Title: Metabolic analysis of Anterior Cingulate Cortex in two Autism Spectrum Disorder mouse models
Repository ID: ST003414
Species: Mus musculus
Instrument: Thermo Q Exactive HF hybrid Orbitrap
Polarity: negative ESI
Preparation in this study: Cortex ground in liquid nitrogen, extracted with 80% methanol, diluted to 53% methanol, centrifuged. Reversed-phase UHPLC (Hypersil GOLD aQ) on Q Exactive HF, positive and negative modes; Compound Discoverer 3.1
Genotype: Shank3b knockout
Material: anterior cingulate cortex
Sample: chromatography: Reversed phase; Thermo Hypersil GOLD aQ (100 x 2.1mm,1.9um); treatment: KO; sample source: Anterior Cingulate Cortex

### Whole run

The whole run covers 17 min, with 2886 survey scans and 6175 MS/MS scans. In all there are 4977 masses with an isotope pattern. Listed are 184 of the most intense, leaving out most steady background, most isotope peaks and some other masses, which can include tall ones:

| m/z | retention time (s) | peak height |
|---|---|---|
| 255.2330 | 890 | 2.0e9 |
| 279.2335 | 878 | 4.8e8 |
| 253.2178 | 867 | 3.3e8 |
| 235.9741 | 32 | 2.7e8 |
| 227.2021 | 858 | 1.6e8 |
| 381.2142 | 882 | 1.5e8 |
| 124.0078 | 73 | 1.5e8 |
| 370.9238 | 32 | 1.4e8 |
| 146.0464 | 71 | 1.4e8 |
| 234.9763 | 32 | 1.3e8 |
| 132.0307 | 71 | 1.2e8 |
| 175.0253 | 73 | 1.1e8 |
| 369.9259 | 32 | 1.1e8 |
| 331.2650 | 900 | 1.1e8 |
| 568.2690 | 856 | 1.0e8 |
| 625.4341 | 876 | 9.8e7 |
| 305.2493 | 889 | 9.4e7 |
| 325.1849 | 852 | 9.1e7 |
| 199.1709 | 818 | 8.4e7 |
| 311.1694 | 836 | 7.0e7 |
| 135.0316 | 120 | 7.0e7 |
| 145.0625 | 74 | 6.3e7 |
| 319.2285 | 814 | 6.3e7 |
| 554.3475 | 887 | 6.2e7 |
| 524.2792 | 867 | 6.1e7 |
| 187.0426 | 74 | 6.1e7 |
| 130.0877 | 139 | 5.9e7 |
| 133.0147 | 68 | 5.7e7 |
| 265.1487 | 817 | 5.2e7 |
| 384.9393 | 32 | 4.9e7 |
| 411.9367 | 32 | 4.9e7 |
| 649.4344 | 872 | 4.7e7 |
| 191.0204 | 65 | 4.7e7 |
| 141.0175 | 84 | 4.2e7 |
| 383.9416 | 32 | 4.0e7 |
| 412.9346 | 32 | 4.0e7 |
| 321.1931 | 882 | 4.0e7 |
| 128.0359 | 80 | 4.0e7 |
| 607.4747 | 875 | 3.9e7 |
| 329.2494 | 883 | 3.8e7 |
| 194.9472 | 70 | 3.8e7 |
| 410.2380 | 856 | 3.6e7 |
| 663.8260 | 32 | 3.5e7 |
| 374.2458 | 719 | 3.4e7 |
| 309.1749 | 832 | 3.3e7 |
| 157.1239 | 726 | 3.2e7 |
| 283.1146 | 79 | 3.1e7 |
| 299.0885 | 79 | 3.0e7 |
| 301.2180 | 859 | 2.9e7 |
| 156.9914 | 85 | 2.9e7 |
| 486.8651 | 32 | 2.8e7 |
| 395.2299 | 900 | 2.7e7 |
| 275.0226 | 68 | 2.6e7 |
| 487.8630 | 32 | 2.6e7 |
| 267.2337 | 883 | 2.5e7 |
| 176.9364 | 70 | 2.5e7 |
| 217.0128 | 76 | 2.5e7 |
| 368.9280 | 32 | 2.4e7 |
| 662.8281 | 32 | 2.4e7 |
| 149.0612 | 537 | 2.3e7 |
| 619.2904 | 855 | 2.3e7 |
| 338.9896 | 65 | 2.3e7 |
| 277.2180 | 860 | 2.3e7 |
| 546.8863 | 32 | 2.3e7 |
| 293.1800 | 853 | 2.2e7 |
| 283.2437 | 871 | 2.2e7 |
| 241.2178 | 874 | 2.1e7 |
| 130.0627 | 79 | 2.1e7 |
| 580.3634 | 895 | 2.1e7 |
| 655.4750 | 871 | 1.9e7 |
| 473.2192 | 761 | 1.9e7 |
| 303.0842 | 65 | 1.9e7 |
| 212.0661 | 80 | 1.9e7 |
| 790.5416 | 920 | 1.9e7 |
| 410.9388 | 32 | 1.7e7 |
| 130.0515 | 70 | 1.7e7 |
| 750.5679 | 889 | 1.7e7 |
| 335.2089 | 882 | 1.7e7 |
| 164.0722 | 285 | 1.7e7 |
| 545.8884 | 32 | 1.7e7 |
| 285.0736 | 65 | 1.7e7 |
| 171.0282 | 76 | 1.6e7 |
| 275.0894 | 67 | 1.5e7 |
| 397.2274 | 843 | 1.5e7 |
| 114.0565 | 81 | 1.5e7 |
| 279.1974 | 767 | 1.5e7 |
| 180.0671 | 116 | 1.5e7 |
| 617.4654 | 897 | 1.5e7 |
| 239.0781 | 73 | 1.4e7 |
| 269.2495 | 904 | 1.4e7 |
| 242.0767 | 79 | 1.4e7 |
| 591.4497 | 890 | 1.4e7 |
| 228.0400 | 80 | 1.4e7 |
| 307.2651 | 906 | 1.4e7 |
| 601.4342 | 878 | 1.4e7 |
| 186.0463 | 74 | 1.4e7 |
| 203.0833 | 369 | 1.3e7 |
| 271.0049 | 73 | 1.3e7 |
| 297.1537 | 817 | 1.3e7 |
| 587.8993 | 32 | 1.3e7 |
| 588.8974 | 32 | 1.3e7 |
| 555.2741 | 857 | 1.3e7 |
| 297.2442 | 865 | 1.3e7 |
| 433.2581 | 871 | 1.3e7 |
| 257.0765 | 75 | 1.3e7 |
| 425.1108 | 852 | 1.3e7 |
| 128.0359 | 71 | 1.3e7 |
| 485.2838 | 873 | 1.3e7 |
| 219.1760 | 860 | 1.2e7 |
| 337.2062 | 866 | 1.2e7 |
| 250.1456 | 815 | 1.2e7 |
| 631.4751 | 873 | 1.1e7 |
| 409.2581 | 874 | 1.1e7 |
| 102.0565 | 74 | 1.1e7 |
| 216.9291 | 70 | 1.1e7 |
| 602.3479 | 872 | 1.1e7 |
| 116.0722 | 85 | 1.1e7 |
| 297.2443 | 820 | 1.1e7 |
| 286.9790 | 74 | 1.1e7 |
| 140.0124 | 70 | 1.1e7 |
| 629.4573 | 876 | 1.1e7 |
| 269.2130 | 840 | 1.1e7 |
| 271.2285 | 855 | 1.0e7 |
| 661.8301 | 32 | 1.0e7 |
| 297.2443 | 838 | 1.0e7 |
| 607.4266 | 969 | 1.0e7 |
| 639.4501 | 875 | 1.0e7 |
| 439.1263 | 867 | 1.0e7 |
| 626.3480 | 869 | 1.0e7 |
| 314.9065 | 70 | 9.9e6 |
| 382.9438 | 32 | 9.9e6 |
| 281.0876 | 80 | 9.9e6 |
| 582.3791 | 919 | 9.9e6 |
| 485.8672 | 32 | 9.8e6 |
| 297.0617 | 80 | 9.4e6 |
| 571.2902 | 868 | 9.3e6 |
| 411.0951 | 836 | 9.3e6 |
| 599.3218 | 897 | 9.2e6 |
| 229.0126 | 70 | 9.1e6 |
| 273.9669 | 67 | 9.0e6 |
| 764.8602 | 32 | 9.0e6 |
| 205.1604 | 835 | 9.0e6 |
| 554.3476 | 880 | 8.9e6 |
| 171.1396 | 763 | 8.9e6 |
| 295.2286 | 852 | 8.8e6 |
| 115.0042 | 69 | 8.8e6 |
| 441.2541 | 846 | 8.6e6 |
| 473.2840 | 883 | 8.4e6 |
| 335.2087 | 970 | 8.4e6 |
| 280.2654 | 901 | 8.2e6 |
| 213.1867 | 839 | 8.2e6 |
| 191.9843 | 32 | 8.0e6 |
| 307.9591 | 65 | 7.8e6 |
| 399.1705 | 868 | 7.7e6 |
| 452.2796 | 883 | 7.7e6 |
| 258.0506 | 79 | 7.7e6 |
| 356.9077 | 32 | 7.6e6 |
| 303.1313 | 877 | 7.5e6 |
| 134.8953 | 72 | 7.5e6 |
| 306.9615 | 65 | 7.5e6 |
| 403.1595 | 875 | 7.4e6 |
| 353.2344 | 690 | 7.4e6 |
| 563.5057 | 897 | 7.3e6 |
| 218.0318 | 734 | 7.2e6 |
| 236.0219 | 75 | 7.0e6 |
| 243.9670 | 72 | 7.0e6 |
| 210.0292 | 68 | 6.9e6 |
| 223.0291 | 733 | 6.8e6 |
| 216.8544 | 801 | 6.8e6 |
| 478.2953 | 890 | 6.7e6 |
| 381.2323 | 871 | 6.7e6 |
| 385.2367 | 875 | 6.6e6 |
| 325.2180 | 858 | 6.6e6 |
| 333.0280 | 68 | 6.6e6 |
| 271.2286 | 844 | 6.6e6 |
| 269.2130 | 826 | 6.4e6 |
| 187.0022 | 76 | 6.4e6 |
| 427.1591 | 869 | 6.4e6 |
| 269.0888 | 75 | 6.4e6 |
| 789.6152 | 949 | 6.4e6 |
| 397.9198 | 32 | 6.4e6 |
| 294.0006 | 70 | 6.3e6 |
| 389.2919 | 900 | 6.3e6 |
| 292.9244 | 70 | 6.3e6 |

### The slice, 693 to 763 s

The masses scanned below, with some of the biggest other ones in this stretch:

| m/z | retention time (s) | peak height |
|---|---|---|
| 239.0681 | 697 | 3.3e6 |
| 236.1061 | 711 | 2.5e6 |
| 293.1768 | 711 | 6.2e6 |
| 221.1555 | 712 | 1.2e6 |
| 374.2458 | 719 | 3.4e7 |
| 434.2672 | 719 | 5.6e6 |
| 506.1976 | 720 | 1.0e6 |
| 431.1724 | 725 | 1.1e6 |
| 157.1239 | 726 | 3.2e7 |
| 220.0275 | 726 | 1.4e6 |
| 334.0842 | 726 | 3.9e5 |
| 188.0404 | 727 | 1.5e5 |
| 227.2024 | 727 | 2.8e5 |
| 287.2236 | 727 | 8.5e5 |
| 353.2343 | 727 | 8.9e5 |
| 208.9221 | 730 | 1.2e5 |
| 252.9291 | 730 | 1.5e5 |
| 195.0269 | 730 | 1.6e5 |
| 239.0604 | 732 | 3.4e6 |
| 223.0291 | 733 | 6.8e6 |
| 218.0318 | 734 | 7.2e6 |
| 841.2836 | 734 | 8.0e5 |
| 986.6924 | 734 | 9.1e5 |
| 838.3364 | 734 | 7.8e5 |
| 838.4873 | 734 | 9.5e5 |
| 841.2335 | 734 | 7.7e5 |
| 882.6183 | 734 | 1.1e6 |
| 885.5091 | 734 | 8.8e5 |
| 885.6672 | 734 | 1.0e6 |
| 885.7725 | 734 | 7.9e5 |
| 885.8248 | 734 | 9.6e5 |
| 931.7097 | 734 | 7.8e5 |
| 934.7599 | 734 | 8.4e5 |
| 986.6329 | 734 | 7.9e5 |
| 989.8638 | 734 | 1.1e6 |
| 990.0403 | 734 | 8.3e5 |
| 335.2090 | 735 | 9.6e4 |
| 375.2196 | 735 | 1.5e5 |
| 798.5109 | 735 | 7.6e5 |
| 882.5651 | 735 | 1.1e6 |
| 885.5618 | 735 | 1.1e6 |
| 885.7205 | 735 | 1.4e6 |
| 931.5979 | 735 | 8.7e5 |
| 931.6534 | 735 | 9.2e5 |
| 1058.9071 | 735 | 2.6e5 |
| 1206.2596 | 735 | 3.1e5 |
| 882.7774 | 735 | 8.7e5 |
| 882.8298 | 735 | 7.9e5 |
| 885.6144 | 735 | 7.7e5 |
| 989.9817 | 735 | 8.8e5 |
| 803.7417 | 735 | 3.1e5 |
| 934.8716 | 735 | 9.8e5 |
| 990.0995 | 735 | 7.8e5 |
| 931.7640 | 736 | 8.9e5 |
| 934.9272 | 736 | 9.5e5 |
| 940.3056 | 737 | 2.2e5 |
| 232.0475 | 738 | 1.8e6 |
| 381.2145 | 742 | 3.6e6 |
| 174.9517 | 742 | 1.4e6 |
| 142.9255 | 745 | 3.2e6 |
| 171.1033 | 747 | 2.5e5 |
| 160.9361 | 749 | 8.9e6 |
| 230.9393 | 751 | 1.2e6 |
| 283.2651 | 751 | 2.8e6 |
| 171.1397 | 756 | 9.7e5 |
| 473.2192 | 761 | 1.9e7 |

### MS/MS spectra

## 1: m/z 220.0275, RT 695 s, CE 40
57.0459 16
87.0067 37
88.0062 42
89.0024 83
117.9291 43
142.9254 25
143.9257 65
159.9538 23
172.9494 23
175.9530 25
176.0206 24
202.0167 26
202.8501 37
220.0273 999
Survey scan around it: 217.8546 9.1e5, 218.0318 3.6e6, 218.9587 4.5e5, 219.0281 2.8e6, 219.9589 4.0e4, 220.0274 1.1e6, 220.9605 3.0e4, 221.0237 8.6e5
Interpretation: Losses from the precursor: H2O to 202.0167.

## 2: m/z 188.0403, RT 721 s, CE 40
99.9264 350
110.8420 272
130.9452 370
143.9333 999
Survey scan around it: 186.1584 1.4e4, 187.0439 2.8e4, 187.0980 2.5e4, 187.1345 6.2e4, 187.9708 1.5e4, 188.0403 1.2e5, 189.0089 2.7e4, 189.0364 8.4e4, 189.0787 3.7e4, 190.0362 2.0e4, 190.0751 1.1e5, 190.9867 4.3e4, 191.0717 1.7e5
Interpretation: Likely inorganic or metal-containing ion.

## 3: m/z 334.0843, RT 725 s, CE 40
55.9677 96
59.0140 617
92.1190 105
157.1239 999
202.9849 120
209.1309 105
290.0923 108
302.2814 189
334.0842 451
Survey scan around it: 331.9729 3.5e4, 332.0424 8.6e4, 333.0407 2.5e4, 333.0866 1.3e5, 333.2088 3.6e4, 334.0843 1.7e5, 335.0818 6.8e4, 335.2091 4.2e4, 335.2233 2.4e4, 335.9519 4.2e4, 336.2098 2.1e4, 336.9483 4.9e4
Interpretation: Unknown.

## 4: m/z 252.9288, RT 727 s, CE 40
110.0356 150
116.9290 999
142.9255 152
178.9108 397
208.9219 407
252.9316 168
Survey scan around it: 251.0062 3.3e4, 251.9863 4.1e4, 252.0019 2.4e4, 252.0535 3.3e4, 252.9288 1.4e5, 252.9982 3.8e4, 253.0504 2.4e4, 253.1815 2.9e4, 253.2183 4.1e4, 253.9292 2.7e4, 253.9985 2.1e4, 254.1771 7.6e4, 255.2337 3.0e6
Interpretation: Likely inorganic or metal-containing ion.

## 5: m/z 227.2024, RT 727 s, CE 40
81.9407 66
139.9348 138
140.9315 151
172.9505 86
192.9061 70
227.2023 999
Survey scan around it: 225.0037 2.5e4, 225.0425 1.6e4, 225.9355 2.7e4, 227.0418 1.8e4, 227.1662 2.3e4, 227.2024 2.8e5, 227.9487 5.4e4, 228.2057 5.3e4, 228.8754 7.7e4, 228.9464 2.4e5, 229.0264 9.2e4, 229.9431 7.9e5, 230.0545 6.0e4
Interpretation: Composition C14H27O2-; not identified further.

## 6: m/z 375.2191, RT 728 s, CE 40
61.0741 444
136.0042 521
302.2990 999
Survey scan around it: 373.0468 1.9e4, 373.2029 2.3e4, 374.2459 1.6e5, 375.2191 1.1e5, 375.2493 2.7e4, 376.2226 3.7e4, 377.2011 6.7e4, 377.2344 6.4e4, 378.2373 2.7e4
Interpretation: Best ion formula, uncertain: C22H31O5-.

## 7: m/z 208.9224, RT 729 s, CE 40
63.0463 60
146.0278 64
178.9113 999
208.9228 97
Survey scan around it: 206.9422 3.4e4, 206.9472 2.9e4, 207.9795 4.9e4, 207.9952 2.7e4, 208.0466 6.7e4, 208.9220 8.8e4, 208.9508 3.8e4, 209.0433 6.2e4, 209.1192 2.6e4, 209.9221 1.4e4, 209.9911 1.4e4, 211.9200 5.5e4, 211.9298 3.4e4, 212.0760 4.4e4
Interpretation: Likely inorganic or metal-containing ion. A better scan would help confirm this. The spectrum may be mixed.

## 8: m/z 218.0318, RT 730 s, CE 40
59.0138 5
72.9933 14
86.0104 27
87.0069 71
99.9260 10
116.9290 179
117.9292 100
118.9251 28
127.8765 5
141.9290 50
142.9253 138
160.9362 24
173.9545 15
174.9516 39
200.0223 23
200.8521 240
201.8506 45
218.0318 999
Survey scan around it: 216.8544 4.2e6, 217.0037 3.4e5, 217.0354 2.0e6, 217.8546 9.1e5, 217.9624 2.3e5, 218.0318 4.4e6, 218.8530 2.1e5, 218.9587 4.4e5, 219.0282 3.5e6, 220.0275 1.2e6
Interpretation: Likely inorganic or metal-containing ion.

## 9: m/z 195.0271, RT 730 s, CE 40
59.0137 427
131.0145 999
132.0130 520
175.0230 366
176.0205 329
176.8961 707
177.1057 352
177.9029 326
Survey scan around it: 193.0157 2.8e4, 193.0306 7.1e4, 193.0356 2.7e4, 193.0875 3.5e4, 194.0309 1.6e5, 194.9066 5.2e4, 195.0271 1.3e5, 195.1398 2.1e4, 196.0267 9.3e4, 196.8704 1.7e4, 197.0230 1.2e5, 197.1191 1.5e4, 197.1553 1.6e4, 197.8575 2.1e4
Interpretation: Likely inorganic or metal-containing ion. A better scan would help confirm this.

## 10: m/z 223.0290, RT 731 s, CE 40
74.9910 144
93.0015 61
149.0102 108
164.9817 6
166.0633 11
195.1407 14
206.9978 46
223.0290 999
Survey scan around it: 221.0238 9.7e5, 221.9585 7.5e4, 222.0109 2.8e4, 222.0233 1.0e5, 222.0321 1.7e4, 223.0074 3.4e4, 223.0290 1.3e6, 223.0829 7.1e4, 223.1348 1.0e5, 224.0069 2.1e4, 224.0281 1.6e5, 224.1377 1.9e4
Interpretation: Tentative formulas, best first: C7H11O6S- 0.88. If right, neutral C7H12O6S, [M-H]-. Under C7H11O6S-: assigned ions: 206.9978 C6H7O6S-, 149.0102 C4H5O6-, 93.0015 C2H5O2S-, 74.9910 C2H3OS-.

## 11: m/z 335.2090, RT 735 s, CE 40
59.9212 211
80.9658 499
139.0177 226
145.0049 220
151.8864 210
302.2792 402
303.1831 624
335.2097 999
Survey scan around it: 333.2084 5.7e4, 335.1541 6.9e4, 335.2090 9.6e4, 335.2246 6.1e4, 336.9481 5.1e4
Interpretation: Best ion formula, uncertain: C16H31O7-. Another ion of the same compound would help confirm this. The spectrum may be mixed.

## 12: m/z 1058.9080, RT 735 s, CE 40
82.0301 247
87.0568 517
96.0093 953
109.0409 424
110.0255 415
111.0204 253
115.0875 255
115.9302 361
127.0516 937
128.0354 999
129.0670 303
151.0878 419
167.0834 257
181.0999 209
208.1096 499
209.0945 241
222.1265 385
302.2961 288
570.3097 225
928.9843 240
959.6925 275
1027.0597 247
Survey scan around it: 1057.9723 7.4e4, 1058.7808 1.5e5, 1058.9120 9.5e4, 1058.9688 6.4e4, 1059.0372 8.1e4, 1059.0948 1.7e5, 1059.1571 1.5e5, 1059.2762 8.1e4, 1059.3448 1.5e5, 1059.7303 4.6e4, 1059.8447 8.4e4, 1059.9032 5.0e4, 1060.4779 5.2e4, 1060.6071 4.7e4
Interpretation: No confident match or formula. The spectrum may be mixed.

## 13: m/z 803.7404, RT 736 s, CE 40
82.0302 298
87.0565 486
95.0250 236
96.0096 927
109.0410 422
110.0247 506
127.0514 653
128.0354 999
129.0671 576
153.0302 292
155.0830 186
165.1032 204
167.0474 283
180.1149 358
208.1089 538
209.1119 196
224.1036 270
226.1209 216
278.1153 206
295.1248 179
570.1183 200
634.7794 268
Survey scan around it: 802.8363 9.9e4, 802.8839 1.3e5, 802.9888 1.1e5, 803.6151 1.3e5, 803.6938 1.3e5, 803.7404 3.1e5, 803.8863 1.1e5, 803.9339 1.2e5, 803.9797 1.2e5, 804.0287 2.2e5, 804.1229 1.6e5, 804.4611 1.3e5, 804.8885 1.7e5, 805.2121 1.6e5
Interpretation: No annotation. The spectrum may be mixed.

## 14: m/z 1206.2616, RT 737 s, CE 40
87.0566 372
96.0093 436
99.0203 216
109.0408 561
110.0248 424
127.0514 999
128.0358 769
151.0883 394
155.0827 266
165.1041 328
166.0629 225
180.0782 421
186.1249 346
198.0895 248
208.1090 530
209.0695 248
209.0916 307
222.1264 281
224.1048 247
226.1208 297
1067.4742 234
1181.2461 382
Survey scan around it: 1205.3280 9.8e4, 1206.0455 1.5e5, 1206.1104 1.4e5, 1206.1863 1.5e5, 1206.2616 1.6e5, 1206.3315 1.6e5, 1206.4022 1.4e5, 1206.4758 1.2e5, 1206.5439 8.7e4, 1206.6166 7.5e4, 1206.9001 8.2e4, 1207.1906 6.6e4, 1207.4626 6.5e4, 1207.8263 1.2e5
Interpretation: Unassigned. The spectrum may be mixed.

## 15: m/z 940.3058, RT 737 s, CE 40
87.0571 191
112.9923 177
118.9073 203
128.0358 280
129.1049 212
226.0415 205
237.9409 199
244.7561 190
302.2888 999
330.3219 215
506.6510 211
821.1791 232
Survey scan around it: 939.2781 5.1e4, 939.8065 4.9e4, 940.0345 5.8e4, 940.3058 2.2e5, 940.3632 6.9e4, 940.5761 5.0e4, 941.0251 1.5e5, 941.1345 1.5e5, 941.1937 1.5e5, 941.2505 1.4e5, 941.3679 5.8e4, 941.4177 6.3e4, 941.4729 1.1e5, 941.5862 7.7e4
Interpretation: Unassigned. The spectrum may be mixed.

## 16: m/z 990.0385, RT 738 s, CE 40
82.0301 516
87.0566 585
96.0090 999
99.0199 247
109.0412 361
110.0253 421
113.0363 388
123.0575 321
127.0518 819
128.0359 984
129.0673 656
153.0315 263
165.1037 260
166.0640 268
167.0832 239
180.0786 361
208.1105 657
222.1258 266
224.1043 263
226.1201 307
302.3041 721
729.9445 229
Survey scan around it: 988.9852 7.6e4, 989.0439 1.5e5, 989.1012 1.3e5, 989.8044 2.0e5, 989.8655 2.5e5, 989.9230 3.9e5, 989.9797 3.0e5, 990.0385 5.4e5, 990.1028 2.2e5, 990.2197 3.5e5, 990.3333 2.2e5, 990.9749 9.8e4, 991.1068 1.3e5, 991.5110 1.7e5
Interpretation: Unassigned. The spectrum may be mixed.

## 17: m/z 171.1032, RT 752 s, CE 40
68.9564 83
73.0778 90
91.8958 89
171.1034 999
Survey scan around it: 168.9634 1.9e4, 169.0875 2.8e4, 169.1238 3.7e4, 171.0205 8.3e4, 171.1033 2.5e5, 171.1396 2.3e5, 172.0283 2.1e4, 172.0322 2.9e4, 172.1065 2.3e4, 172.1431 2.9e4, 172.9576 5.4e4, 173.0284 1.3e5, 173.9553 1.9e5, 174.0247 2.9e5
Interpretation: Composition C9H15O3-; not identified further. May be an in-source fragment. The spectrum may be mixed.

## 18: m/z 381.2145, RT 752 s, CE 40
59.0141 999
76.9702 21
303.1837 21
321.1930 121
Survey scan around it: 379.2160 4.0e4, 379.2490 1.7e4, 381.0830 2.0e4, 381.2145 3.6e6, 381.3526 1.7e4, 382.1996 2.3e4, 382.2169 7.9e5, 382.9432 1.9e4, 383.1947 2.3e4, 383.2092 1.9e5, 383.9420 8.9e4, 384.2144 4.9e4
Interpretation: Losses from the precursor: C2H4O2 to 321.1930. Tentative formulas, best first: C17H33O9- 0.75. Under C17H33O9-: fragment formulas: 321.1930 C15H29O7-, 59.0141 C2H3O2-.

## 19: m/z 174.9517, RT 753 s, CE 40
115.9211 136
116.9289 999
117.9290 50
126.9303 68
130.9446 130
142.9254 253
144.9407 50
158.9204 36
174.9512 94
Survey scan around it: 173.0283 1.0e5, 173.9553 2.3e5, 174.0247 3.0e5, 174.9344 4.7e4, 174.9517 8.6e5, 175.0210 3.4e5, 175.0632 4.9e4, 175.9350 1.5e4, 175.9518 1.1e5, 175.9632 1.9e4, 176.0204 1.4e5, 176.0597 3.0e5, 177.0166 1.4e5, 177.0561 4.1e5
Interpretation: Likely inorganic or metal-containing ion.

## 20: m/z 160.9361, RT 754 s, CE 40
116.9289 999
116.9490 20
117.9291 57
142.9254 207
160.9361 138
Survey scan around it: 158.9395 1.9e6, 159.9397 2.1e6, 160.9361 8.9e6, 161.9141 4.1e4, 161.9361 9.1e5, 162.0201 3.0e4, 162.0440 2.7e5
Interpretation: Likely inorganic or metal-containing ion.

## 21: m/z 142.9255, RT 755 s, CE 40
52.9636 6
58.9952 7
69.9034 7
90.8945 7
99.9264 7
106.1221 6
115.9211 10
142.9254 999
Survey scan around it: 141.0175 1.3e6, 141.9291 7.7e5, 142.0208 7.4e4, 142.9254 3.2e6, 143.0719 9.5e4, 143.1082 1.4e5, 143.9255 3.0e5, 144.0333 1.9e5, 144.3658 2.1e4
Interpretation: Likely inorganic or metal-containing ion.

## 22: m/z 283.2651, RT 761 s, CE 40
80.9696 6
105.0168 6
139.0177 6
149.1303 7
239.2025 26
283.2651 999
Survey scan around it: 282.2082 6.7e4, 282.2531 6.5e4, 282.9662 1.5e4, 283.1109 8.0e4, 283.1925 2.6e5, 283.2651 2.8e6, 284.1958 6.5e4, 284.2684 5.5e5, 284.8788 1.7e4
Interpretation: Composition C18H35O2-; not identified further.
Annotated peaks: 239.2025 = C15H27O2- (C3H8 lost); 283.2651 = C18H35O2- precursor

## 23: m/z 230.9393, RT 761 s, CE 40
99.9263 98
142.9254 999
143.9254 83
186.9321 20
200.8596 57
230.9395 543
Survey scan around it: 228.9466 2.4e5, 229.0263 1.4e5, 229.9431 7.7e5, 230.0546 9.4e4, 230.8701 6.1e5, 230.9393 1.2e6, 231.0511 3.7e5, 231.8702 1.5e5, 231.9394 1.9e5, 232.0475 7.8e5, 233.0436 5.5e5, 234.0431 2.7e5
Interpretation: Likely inorganic or metal-containing ion.

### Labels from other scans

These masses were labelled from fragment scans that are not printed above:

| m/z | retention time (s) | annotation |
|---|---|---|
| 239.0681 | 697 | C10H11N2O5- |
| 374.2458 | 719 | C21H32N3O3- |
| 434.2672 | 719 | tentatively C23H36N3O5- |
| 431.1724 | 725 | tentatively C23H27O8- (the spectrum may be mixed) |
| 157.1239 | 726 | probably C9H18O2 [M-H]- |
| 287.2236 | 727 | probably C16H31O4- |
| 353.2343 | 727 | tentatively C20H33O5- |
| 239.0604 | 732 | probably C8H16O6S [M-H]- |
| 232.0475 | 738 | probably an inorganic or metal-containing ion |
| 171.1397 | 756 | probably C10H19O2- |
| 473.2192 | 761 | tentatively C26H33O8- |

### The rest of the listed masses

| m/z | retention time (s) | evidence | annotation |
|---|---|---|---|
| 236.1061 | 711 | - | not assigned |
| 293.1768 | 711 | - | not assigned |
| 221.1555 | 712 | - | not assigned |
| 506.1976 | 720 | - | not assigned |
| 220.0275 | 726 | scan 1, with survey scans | probably an isotope peak of 218.0318 |
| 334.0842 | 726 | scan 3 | not assigned |
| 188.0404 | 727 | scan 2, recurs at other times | probably an inorganic or metal-containing ion (perhaps background, or a peak's tail) |
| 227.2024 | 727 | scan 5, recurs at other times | probably C14H27O2- (perhaps background, or a peak's tail) |
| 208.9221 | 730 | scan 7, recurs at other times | probably an inorganic or metal-containing ion (perhaps background, or a peak's tail) |
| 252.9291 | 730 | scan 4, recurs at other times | probably an inorganic or metal-containing ion (perhaps background, or a peak's tail) |
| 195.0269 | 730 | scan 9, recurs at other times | probably an inorganic or metal-containing ion (perhaps background, or a peak's tail) |
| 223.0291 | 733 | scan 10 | not assigned |
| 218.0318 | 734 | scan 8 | probably an inorganic or metal-containing ion |
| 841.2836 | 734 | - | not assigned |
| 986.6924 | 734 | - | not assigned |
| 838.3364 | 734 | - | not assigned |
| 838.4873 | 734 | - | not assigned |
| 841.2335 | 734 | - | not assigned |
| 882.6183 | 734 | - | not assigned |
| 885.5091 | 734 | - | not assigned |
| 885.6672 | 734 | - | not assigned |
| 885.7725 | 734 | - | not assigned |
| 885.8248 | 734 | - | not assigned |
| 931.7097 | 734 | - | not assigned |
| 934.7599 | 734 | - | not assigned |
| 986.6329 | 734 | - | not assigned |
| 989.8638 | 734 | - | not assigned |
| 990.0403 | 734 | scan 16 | not assigned |
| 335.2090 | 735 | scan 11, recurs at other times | tentatively C16H31O7- (the spectrum may be mixed) (perhaps background, or a peak's tail) |
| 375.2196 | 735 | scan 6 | tentatively C22H31O5- |
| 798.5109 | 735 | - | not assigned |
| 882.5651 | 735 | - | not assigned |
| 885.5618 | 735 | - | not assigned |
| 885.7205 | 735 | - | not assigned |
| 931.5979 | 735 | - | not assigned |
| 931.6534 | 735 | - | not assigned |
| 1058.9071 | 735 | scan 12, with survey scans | probably an isotope peak of 1057.9086 |
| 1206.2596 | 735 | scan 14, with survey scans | probably an isotope peak of 1205.2615 |
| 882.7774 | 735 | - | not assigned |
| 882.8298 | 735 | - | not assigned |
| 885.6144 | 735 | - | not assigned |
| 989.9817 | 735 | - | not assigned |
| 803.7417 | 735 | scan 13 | not assigned |
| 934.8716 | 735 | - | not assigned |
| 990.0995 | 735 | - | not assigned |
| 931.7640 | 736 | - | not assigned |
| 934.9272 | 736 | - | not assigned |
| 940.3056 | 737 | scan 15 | not assigned |
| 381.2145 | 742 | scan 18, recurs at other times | not assigned (perhaps background, or a peak's tail) |
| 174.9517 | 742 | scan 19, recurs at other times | probably an inorganic or metal-containing ion (perhaps background, or a peak's tail) |
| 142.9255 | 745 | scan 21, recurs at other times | probably an inorganic or metal-containing ion (perhaps background, or a peak's tail) |
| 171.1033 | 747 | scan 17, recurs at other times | probably C9H15O3- (the spectrum may be mixed) (perhaps background, or a peak's tail) |
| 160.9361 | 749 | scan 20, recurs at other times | probably an inorganic or metal-containing ion (perhaps background, or a peak's tail) |
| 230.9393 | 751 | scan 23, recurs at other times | probably an inorganic or metal-containing ion (perhaps background, or a peak's tail) |
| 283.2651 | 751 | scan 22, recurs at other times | C18H35O2- (perhaps background, or a peak's tail) |